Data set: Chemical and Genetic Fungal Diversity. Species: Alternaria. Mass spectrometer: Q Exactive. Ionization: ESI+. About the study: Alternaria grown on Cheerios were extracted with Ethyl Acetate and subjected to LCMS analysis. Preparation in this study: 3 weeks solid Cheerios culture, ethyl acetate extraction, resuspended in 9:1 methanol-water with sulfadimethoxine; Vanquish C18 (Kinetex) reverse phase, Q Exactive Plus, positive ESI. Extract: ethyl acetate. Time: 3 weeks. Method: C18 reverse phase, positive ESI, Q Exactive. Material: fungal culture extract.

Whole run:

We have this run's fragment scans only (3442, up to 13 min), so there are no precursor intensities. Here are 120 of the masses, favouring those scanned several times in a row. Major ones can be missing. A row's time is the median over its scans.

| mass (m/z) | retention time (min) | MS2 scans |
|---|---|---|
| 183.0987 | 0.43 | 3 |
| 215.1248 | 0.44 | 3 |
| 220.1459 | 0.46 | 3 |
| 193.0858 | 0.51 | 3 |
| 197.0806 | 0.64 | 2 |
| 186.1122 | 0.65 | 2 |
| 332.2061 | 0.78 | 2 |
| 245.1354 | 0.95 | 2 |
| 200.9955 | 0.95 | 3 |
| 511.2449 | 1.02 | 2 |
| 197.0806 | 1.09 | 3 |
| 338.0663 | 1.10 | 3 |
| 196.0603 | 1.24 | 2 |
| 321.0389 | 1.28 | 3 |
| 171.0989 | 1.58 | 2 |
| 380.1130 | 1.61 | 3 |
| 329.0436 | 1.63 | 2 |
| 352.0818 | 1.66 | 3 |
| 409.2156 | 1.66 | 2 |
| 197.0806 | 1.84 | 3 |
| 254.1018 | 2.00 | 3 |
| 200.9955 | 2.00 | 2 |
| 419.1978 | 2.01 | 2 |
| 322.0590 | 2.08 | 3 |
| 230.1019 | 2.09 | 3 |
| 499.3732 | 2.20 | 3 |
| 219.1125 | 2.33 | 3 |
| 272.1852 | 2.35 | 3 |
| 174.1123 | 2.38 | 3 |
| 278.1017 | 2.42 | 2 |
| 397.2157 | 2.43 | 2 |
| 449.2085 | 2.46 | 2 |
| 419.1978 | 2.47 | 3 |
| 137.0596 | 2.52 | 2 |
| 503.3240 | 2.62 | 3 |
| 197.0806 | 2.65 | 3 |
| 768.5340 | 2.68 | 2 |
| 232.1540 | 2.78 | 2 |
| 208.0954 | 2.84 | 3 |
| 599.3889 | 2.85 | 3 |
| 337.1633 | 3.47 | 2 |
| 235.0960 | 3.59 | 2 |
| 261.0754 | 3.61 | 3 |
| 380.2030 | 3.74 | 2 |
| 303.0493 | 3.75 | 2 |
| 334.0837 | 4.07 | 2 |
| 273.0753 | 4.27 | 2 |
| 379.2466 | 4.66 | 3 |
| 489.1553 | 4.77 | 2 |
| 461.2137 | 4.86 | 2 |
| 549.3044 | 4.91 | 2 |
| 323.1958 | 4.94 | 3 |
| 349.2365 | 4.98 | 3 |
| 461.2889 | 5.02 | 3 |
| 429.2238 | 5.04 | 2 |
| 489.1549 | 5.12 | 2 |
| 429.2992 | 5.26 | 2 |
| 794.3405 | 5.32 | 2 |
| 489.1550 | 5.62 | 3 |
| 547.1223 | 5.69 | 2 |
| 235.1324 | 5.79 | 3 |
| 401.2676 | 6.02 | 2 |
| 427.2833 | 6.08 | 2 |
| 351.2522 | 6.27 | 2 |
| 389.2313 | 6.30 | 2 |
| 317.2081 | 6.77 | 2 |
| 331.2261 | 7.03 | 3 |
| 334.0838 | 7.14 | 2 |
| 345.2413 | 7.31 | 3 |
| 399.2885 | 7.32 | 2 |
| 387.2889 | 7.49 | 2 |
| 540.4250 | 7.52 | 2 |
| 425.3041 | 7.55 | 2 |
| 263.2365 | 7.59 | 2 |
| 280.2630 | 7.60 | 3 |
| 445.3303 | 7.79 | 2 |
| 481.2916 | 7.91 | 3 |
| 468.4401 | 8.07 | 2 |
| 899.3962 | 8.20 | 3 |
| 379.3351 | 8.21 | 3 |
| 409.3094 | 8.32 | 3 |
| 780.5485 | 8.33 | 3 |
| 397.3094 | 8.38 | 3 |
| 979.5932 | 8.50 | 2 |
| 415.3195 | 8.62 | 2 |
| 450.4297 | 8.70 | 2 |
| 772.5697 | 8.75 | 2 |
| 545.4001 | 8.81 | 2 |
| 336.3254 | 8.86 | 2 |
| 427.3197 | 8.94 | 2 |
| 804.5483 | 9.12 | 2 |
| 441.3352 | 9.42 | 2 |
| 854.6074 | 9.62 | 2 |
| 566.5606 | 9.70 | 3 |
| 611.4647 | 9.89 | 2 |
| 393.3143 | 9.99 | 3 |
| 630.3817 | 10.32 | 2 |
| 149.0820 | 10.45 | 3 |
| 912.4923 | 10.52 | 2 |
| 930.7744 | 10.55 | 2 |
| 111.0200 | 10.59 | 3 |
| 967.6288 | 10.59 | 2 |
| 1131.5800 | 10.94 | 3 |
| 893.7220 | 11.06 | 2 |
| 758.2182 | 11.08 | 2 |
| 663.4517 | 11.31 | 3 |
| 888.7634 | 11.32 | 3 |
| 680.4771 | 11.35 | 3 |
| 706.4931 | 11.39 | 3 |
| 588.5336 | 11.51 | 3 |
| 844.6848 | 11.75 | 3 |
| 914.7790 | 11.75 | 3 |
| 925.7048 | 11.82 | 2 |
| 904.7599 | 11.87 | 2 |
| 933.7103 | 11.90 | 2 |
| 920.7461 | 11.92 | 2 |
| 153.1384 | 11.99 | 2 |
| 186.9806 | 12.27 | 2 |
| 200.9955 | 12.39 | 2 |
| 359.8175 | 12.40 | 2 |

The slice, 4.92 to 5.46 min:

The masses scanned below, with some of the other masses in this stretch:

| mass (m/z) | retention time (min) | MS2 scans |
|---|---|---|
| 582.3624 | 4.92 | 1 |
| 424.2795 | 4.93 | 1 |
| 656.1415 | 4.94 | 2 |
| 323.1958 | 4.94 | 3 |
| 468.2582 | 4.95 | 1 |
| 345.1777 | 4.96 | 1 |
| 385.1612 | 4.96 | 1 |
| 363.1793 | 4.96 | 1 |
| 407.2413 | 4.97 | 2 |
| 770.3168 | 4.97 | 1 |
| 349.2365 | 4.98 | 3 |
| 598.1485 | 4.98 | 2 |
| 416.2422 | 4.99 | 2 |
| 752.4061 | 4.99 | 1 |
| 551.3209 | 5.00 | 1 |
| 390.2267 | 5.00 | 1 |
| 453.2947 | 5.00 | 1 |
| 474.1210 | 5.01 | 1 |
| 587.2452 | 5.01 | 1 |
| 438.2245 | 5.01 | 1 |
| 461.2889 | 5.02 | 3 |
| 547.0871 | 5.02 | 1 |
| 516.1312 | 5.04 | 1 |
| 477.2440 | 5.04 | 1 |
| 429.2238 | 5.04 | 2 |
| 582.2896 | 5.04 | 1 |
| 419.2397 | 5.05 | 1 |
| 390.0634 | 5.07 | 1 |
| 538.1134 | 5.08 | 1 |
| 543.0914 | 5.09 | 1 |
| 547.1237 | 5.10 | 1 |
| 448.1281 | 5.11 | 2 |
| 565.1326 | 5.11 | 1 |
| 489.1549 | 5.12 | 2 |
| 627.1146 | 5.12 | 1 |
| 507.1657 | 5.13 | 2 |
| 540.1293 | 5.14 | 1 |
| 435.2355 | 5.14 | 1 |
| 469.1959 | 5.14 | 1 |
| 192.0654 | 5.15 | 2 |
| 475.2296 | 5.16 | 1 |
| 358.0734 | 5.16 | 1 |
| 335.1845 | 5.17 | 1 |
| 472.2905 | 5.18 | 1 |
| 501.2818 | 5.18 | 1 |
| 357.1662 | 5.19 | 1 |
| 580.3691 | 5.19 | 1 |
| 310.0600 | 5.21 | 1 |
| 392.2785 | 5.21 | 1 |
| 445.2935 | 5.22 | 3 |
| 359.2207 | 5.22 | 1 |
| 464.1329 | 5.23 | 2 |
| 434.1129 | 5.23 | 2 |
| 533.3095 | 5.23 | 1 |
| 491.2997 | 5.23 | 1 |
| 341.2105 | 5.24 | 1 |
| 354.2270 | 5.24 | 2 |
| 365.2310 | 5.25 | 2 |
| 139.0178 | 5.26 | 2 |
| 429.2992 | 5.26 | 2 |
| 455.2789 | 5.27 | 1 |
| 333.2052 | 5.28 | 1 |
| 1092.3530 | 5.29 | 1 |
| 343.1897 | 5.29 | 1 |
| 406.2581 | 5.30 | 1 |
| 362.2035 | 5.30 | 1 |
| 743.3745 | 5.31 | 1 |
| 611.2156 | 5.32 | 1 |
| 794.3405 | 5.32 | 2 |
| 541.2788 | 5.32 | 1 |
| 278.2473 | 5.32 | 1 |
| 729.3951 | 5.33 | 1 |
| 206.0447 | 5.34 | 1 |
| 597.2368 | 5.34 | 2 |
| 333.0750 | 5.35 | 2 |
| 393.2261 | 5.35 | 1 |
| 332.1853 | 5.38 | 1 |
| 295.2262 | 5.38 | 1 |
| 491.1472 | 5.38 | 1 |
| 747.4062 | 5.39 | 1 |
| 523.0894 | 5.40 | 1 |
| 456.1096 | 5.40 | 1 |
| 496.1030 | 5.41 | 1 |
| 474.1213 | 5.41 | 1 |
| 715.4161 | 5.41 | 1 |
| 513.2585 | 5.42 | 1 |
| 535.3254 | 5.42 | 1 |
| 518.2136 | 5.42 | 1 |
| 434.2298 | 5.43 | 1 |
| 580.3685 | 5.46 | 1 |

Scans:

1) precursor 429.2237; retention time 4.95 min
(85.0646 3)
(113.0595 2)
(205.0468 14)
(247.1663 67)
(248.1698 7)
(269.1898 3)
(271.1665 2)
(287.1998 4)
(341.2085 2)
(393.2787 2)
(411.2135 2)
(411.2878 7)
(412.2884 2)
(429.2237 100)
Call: Likely formula C23H34O6 ([M+Na]+, ion C23H34NaO6+). Confidence 0.71.
Peak assignments: 429.2237 = C23H34NaO6+ (precursor); 287.1998 = C19H27O2+; 247.1663 = C14H24NaO2+; 205.0468 = C9H10NaO4+; 85.0646 = C5H9O+

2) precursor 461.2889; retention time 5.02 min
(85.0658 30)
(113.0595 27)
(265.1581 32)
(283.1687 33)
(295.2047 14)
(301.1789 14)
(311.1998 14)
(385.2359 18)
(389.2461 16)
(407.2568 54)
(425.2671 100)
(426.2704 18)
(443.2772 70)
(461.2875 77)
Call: Ion formula C27H41O6+; adduct and structure open. Confidence 1.00.
Peak assignments: 461.2875 = C27H41O6+ (precursor); 443.2772 = C27H39O5+; 425.2671 = C27H37O4+; 407.2568 = C27H35O3+; 389.2461 = C27H33O2+; 385.2359 = C24H33O4+; 311.1998 = C21H27O2+; 301.1789 = C19H25O3+; 295.2047 = C21H27O+; 283.1687 = C19H23O2+; 113.0595 = C6H9O2+

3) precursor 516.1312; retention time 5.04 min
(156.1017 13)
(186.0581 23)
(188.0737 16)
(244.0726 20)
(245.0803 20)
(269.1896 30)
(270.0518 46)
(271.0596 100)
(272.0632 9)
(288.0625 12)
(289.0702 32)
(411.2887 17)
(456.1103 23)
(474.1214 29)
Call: Neutral losses: C2H2O to 474.1214, C2H4O2 to 456.1103. Tentative formulas, best first: C25H26NO9S+, score 0.68. If C25H26NO9S+: peaks explained: 474.1214 C23H24NO8S+, 456.1103 C23H22NO7S+, 289.0702 C15H13O6+, 271.0596 C15H11O5+, 245.0803 C14H13O4+, 188.0737 C8H14NO2S+, 186.0581 C8H12NO2S+, 156.1017 C8H14NO2+. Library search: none.

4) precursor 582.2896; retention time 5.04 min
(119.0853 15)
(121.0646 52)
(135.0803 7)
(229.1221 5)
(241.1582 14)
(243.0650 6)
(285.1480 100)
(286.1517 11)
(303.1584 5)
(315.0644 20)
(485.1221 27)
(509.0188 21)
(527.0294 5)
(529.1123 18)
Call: Ion formula probably C29H44NO11+. Confidence 0.57.
Peak assignments: 315.0644 = C20H11O4+; 303.1584 = C18H23O4+; 285.1480 = C18H21O3+; 243.0650 = C14H11O4+; 241.1582 = C17H21O+; 229.1221 = C15H17O2+; 135.0803 = C9H11O+; 121.0646 = C8H9O+; 119.0853 = C9H11+

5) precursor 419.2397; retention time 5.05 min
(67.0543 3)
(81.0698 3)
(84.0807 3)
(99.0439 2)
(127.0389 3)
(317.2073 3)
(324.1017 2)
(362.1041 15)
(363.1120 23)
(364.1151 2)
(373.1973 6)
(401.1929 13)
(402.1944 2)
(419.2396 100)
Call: Neutral losses: C2H6O to 373.1973. Small ions: 127.0389 C6H7O3+, 99.0439 C5H7O2+, 84.0807 C5H10N+, 81.0698 C6H9+, 67.0543 C5H7+. No formula scored well. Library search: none.

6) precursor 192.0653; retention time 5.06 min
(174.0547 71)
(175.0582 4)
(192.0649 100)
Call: Ion formula C10H10NO3+; adduct and structure open. Confidence 1.00.
Peak assignments: 192.0649 = C10H10NO3+ (precursor); 174.0547 = C10H8NO2+

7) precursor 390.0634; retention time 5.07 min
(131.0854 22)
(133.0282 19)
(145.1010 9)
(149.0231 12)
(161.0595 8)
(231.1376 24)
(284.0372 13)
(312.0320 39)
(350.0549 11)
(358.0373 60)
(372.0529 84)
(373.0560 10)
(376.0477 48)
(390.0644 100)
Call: Likely formula C18H15NO7S ([M+H]+, ion C18H16NO7S+). Confidence 0.77.
Peak assignments: 390.0644 = C18H16NO7S+ (precursor); 376.0477 = C17H14NO7S+; 372.0529 = C18H14NO6S+; 358.0373 = C17H12NO6S+; 312.0320 = C16H10NO4S+; 284.0372 = C15H10NO3S+; 161.0595 = C10H9O2+; 149.0231 = C8H5O3+; 133.0282 = C8H5O2+; 131.0854 = C10H11+

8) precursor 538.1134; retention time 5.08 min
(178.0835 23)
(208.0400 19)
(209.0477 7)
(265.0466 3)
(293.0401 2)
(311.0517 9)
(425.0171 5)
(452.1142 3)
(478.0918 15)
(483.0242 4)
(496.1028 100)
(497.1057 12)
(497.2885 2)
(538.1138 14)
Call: Neutral losses: C2H2O to 496.1028, C2H4O2 to 478.0918. No formula scored well. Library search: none.

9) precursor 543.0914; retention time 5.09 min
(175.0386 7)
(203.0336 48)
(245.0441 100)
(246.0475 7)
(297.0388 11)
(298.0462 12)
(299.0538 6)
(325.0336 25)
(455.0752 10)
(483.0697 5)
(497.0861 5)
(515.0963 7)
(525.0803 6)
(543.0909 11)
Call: Likely formula C29H18O11 ([M+H]+, ion C29H19O11+). Confidence 0.89.
Peak assignments: 543.0909 = C29H19O11+ (precursor); 525.0803 = C29H17O10+; 515.0963 = C28H19O10+; 497.0861 = C28H17O9+; 483.0697 = C27H15O9+; 455.0752 = C26H15O8+; 325.0336 = C17H9O7+; 299.0538 = C16H11O6+; 298.0462 = C16H10O6+•; 297.0388 = C16H9O6+; 245.0441 = C13H9O5+; 203.0336 = C11H7O4+; 175.0386 = C10H7O3+

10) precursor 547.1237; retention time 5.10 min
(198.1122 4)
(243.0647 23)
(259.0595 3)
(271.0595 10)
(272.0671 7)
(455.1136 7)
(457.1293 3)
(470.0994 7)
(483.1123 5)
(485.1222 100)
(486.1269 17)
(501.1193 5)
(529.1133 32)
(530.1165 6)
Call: Likely formula C29H22O11 ([M+H]+, ion C29H23O11+). Confidence 0.81.
Peak assignments: 529.1133 = C29H21O10+; 485.1222 = C28H21O8+; 271.0595 = C15H11O5+; 243.0647 = C14H11O4+

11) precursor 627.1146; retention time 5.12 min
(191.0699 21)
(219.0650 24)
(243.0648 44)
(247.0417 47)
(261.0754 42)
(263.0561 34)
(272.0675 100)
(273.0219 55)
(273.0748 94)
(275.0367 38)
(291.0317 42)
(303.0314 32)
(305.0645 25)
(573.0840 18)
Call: Neutral losses: 3 H2O to 573.0840. No formula scored well. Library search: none.

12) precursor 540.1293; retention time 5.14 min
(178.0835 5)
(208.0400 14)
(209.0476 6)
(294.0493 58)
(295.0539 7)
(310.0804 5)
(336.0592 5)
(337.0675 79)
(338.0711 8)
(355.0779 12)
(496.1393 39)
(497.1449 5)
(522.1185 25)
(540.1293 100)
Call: Neutral losses: H2O to 522.1185, CO2 to 496.1393. Tentative formulas, best first: C21H31ClNO11S+, score 0.12. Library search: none.

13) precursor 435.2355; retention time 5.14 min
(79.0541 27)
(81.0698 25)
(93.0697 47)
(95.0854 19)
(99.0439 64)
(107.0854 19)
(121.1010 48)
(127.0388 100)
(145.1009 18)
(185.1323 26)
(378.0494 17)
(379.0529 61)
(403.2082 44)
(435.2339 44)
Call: Ion formula probably C22H36NaO7+. A better scan would help confirm this. Confidence 0.68.
Peak assignments: 435.2339 = C22H36NaO7+ (precursor); 403.2082 = C21H32NaO6+; 185.1323 = C14H17+; 145.1009 = C11H13+; 127.0388 = C6H7O3+; 121.1010 = C9H13+; 107.0854 = C8H11+; 99.0439 = C5H7O2+; 95.0854 = C7H11+; 93.0697 = C7H9+; 81.0698 = C6H9+; 79.0541 = C6H7+

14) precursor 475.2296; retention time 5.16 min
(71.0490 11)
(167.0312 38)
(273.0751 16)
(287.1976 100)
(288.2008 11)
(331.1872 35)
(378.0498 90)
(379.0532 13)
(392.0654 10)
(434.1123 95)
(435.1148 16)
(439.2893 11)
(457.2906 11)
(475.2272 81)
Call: Likely formula C24H36O8 ([M+Na]+, ion C24H36NaO8+).

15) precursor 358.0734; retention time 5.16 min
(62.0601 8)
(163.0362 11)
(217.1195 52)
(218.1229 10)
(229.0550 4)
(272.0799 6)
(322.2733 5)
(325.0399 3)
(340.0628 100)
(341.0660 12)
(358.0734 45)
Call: Neutral losses: H2O to 340.0628. Small ions: 62.0601 C2H8NO+. No formula scored well. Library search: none.

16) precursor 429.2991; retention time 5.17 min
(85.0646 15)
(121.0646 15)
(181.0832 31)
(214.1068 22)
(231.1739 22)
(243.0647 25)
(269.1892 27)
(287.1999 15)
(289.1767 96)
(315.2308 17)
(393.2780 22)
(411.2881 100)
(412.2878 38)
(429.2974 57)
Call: Likely formula C27H40O4 ([M+H]+, ion C27H41O4+). Confidence 0.77.
Peak assignments: 429.2974 = C27H41O4+ (precursor); 411.2881 = C27H39O3+; 393.2780 = C27H37O2+; 315.2308 = C21H31O2+; 287.1999 = C19H27O2+; 269.1892 = C19H25O+; 231.1739 = C16H23O+; 121.0646 = C8H9O+; 85.0646 = C5H9O+

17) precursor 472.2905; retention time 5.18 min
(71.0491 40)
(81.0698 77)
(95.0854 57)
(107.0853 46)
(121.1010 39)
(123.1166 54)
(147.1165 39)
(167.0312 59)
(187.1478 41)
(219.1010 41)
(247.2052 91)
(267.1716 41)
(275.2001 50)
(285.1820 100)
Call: Small ions: 147.1165 C11H15+, 123.1166 C9H15+, 121.1010 C9H13+, 107.0853 C8H11+, 95.0854 C7H11+, 81.0698 C6H9+, 71.0491 C4H7O+. No formula scored well. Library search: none.

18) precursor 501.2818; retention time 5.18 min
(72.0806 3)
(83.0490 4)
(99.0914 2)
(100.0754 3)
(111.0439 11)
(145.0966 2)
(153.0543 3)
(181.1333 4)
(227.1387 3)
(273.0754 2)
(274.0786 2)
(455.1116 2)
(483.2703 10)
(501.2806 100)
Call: Likely formula C27H42O7 ([M+Na]+, ion C27H42NaO7+). A better scan would help confirm this. Confidence 0.89.
Peak assignments: 501.2806 = C27H42NaO7+ (precursor); 483.2703 = C27H40NaO6+; 273.0754 = C15H13O5+; 153.0543 = C8H9O3+; 111.0439 = C6H7O2+; 83.0490 = C5H7O+

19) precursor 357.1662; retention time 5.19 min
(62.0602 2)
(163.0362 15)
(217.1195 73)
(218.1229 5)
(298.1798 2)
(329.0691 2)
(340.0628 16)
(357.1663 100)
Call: Likely formula C19H26O5 ([M+Na]+, ion C19H26NaO5+). Confidence 0.89.
Peak assignments: 357.1663 = C19H26NaO5+ (precursor); 217.1195 = C12H18NaO2+; 163.0362 = C7H8NaO3+

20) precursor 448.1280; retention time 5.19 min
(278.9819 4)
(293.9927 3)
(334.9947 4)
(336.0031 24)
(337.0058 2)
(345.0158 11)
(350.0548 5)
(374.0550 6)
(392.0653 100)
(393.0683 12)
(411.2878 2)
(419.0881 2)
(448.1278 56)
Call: Reads as metal adduct ion. Confidence 0.50.

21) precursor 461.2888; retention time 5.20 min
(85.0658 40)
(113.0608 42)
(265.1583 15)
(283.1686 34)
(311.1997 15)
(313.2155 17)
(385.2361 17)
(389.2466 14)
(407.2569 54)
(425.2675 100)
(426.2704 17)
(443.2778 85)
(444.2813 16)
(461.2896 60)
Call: Likely formula C27H40O6 ([M+H]+, ion C27H41O6+). Confidence 0.76.
Peak assignments: 461.2896 = C27H41O6+ (precursor); 443.2778 = C27H39O5+; 425.2675 = C27H37O4+; 407.2569 = C27H35O3+; 389.2466 = C27H33O2+; 385.2361 = C24H33O4+; 313.2155 = C21H29O2+; 311.1997 = C21H27O2+; 283.1686 = C19H23O2+

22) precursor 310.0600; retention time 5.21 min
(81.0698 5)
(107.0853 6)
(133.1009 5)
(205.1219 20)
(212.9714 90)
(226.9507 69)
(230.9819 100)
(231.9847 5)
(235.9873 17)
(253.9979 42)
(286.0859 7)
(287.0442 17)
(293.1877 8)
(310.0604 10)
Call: Reads as inorganic or metal-containing ion. Confidence 0.80.

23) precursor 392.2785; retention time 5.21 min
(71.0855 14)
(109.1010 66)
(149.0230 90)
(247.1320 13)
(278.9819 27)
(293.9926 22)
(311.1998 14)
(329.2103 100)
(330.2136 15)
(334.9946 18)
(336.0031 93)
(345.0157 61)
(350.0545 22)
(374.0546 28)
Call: Likely formula C23H34O4 ([M+NH4]+, ion C23H38NO4+).

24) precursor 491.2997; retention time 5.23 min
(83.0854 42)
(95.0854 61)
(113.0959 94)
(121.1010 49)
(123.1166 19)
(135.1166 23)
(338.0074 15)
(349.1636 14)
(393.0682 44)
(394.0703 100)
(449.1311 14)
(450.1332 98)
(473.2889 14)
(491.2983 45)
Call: Ion formula C28H43O7+; adduct and structure open. A better scan would help confirm this. Confidence 0.95.
Peak assignments: 491.2983 = C28H43O7+ (precursor); 473.2889 = C28H41O6+; 349.1636 = C19H25O6+; 135.1166 = C10H15+; 123.1166 = C9H15+; 121.1010 = C9H13+; 113.0959 = C7H13O+; 95.0854 = C7H11+; 83.0854 = C6H11+

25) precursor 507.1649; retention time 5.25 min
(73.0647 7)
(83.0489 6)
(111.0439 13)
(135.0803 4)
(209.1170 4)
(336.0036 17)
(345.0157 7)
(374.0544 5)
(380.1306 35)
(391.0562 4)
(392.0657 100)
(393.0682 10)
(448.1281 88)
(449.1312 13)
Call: Small ions: 111.0439 C6H7O2+, 83.0489 C5H7O+, 73.0647 C4H9O+. Tentative formulas, best first: C29H23N4O5+, score 0.19. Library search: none.

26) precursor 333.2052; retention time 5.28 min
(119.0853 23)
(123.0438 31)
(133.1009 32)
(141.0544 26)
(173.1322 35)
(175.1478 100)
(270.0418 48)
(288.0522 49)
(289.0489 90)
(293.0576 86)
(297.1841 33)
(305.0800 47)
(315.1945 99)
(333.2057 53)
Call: Likely formula C20H28O4 ([M+H]+, ion C20H29O4+). Confidence 0.89.
Peak assignments: 333.2057 = C20H29O4+ (precursor); 315.1945 = C20H27O3+; 297.1841 = C20H25O2+; 175.1478 = C13H19+; 173.1322 = C13H17+; 141.0544 = C7H9O3+; 133.1009 = C10H13+; 123.0438 = C7H7O2+; 119.0853 = C9H11+

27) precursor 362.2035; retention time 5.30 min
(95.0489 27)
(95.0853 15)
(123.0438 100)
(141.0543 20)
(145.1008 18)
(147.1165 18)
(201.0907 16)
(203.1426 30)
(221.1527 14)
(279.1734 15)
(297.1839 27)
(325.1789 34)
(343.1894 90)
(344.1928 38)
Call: Ion formula C21H29O5+; adduct and structure open. What was isolated is the M+1 isotope of that ion. Confidence 0.92.

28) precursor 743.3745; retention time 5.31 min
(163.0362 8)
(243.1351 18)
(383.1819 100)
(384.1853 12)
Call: Ion formula probably C42H56NaO10+. Confidence 0.87. Class: Naphthopyrans.
Peak assignments: 383.1819 = C21H28NaO5+; 243.1351 = C14H20NaO2+; 163.0362 = C7H8NaO3+

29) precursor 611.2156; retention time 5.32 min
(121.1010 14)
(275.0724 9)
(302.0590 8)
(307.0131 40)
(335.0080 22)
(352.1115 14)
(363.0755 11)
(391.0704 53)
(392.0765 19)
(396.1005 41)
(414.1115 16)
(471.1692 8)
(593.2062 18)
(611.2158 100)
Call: Neutral losses: H2O to 593.2062. Small ions: 121.1010 C9H13+. Tentative formulas, best first: C30H35N4O8S+, score 0.26. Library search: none.

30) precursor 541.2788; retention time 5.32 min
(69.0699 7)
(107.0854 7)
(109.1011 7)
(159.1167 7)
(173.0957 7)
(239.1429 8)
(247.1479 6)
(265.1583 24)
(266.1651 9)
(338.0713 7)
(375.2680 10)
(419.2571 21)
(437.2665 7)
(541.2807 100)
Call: Tentative formulas, best first: C31H41O8+, score 0.87. If C31H41O8+: peaks explained: 437.2665 C28H37O4+, 419.2571 C28H35O3+, 375.2680 C27H35O+, 265.1583 C19H21O+, 247.1479 C19H19+, 239.1429 C17H19O+, 173.0957 C12H13O+, 159.1167 C12H15+, 109.1011 C8H13+, 107.0854 C8H11+, 69.0699 C5H9+. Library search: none.

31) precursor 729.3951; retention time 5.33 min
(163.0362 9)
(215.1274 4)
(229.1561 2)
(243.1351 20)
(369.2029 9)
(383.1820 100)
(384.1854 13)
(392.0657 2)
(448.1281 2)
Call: Ion formula probably C42H58NaO9+. This ion alone may not settle the call. Confidence 0.79.
Peak assignments: 383.1820 = C21H28NaO5+; 369.2029 = C21H30NaO4+; 243.1351 = C14H20NaO2+; 215.1274 = C11H19O4+; 163.0362 = C7H8NaO3+

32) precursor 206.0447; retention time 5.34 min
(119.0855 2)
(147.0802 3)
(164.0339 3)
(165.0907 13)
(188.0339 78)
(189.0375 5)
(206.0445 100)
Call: Ion formula probably C10H8NO4+. Confidence 0.80.
Peak assignments: 206.0445 = C10H8NO4+ (precursor); 188.0339 = C10H6NO3+

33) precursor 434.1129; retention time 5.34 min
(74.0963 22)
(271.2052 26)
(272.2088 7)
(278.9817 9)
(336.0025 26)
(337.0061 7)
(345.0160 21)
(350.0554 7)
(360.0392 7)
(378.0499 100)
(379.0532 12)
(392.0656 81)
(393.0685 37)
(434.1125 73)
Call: Neutral losses: C3H6 to 392.0656, C4H8 to 378.0499. Small ions: 74.0963 C4H12N+. No formula scored well. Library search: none.

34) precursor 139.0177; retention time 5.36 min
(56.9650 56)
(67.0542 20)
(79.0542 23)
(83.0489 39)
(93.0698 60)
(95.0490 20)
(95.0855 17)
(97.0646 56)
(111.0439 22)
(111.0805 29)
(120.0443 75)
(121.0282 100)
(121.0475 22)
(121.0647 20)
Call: Probably not a sample metabolite as such: calcium adduct ion, CaC4H7N2O+. A better scan would help confirm this. Confidence 0.77.

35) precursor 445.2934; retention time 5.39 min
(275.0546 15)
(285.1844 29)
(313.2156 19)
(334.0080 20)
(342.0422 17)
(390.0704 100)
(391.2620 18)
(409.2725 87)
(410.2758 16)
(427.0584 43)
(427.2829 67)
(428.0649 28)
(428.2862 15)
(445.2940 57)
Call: Likely formula C27H40O5 ([M+H]+, ion C27H41O5+).

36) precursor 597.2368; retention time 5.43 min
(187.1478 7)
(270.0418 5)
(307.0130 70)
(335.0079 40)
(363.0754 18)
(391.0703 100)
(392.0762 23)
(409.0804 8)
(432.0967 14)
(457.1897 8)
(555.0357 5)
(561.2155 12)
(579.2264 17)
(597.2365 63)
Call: Neutral losses: H2O to 579.2264, 2 H2O to 561.2155. Tentative formulas, best first: C30H37N4O7S+, score 0.37. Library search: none.

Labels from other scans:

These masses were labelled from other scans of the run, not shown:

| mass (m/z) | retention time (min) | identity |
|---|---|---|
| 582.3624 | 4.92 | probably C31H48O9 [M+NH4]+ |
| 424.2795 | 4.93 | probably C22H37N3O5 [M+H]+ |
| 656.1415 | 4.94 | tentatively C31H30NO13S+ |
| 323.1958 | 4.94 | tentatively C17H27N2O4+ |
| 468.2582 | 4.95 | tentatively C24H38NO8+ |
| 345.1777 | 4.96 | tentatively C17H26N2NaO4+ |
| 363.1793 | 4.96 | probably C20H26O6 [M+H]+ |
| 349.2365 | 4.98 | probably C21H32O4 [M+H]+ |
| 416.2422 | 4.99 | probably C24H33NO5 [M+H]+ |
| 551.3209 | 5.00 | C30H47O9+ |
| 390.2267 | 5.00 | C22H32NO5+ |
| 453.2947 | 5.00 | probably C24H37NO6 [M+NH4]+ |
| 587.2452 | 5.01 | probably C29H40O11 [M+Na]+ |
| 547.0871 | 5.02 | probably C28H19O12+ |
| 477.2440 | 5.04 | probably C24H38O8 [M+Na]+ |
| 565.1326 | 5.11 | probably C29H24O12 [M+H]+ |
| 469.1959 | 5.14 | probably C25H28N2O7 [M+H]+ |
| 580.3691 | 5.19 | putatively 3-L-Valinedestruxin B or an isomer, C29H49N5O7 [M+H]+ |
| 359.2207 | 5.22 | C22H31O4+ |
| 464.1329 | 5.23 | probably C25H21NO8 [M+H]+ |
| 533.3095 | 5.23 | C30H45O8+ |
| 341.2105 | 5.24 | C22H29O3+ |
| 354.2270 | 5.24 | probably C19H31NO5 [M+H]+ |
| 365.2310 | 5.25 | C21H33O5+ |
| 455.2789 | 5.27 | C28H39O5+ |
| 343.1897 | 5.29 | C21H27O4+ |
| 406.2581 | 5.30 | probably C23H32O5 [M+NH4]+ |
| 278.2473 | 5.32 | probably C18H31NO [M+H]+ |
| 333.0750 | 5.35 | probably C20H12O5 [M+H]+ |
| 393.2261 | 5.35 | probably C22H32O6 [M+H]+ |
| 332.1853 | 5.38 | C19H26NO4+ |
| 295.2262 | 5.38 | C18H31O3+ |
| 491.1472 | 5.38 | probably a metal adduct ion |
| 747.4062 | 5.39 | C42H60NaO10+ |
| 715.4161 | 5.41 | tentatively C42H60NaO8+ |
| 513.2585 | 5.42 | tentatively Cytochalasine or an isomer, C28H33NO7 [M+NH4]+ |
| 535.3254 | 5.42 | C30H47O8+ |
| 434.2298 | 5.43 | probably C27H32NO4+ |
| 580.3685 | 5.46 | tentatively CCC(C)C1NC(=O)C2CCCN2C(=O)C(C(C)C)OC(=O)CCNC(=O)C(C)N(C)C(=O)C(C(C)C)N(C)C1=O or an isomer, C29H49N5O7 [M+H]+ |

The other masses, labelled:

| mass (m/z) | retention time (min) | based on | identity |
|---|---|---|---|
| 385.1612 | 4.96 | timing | probably [M+Na]+ of the molecule that gives 363.1793 (C20H26O6) |
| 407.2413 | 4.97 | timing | probably [M+H]+ of the molecule that gives 429.2238 (C23H34O6) |
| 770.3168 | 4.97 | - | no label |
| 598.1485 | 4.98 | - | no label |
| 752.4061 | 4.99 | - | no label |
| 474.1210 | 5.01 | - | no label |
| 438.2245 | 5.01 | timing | probably [M+Na]+ of the molecule that gives 416.2422 (C24H33NO5) |
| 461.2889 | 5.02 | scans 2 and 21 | probably C27H40O6 [M+H]+ |
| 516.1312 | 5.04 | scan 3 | no label |
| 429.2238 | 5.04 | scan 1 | probably C23H34O6 [M+Na]+ |
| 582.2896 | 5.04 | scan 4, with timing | probably [M+NH4]+ of the molecule that gives 587.2452 (C29H40O11) |
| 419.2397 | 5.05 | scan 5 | no label |
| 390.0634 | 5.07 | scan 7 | probably C18H15NO7S [M+H]+ |
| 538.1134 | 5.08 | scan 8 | no label |
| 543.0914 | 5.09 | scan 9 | probably C29H18O11 [M+H]+ |
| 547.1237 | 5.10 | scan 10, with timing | probably [M+H-H2O]+ of the molecule that gives 565.1326 (C29H24O12) |
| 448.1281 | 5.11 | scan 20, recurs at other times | probably a metal adduct ion (perhaps background, or a peak's tail) |
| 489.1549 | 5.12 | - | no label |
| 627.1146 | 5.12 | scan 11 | no label |
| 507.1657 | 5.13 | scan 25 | no label |
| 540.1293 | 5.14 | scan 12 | no label |
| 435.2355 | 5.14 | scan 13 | tentatively C22H36NaO7+ |
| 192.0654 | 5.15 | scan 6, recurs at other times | C10H10NO3+ (perhaps background, or a peak's tail) |
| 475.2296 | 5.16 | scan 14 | probably C24H36O8 [M+Na]+ |
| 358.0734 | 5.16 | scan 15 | no label |
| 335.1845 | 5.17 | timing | probably [M+H]+ of the molecule that gives 357.1662 (C19H26O5) |
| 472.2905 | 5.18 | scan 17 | no label |
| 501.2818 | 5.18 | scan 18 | probably C27H42O7 [M+Na]+ |
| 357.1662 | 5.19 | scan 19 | probably C19H26O5 [M+Na]+ |
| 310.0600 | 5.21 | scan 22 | probably an inorganic or metal-containing ion |
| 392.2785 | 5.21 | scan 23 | probably C23H34O4 [M+NH4]+ |
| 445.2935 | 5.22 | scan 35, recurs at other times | probably C27H40O5 [M+H]+ (perhaps background, or a peak's tail) |
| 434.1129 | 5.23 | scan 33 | no label |
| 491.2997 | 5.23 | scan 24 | probably C28H43O7+ |
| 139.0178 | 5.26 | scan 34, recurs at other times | probably a calcium adduct ion (perhaps background, or a peak's tail) |
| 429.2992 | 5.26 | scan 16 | probably C27H40O4 [M+H]+ |
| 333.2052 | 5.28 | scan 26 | probably C20H28O4 [M+H]+ |
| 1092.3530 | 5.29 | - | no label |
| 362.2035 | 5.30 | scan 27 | perhaps an isotope peak of C21H29O5+ |
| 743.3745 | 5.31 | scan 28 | tentatively C42H56NaO10+ |
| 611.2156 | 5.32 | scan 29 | no label |
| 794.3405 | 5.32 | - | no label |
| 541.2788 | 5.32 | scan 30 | no label |
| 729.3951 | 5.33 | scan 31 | tentatively C42H58NaO9+ |
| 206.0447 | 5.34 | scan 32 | tentatively C10H8NO4+ |
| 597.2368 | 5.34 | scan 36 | no label |
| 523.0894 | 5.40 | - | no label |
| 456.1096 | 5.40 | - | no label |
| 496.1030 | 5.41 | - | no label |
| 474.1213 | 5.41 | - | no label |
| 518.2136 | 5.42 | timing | probably [M+Na]+ of the molecule that gives 513.2585 (tentatively Cytochalasine or an isomer) |

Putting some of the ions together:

- At 4.96 min, 2 masses probably come from one molecule, C20H26O6: 363.1793 [M+H]+ and 385.1612 [M+Na]+.
- At 4.99 min, 2 masses probably come from one molecule, C24H33NO5: 416.2422 [M+H]+ and 438.2245 [M+Na]+.
- At 5.01 min, 2 masses probably come from one molecule, C29H40O11: 587.2452 [M+Na]+ and 582.2896 [M+NH4]+.
- At 5.04 min, 2 masses probably come from one molecule, C23H34O6: 429.2238 [M+Na]+ and 407.2413 [M+H]+.
- At 5.11 min, 2 masses probably come from one molecule, C29H24O12: 565.1326 [M+H]+ and 547.1237 [M+H-H2O]+.
- At 5.19 min, 2 masses probably come from one molecule, C19H26O5: 357.1662 [M+Na]+ and 335.1845 [M+H]+.
- At 5.42 min, 2 masses probably come from one molecule, tentatively Cytochalasine or an isomer (C28H33NO7): 513.2585 [M+NH4]+ and 518.2136 [M+Na]+.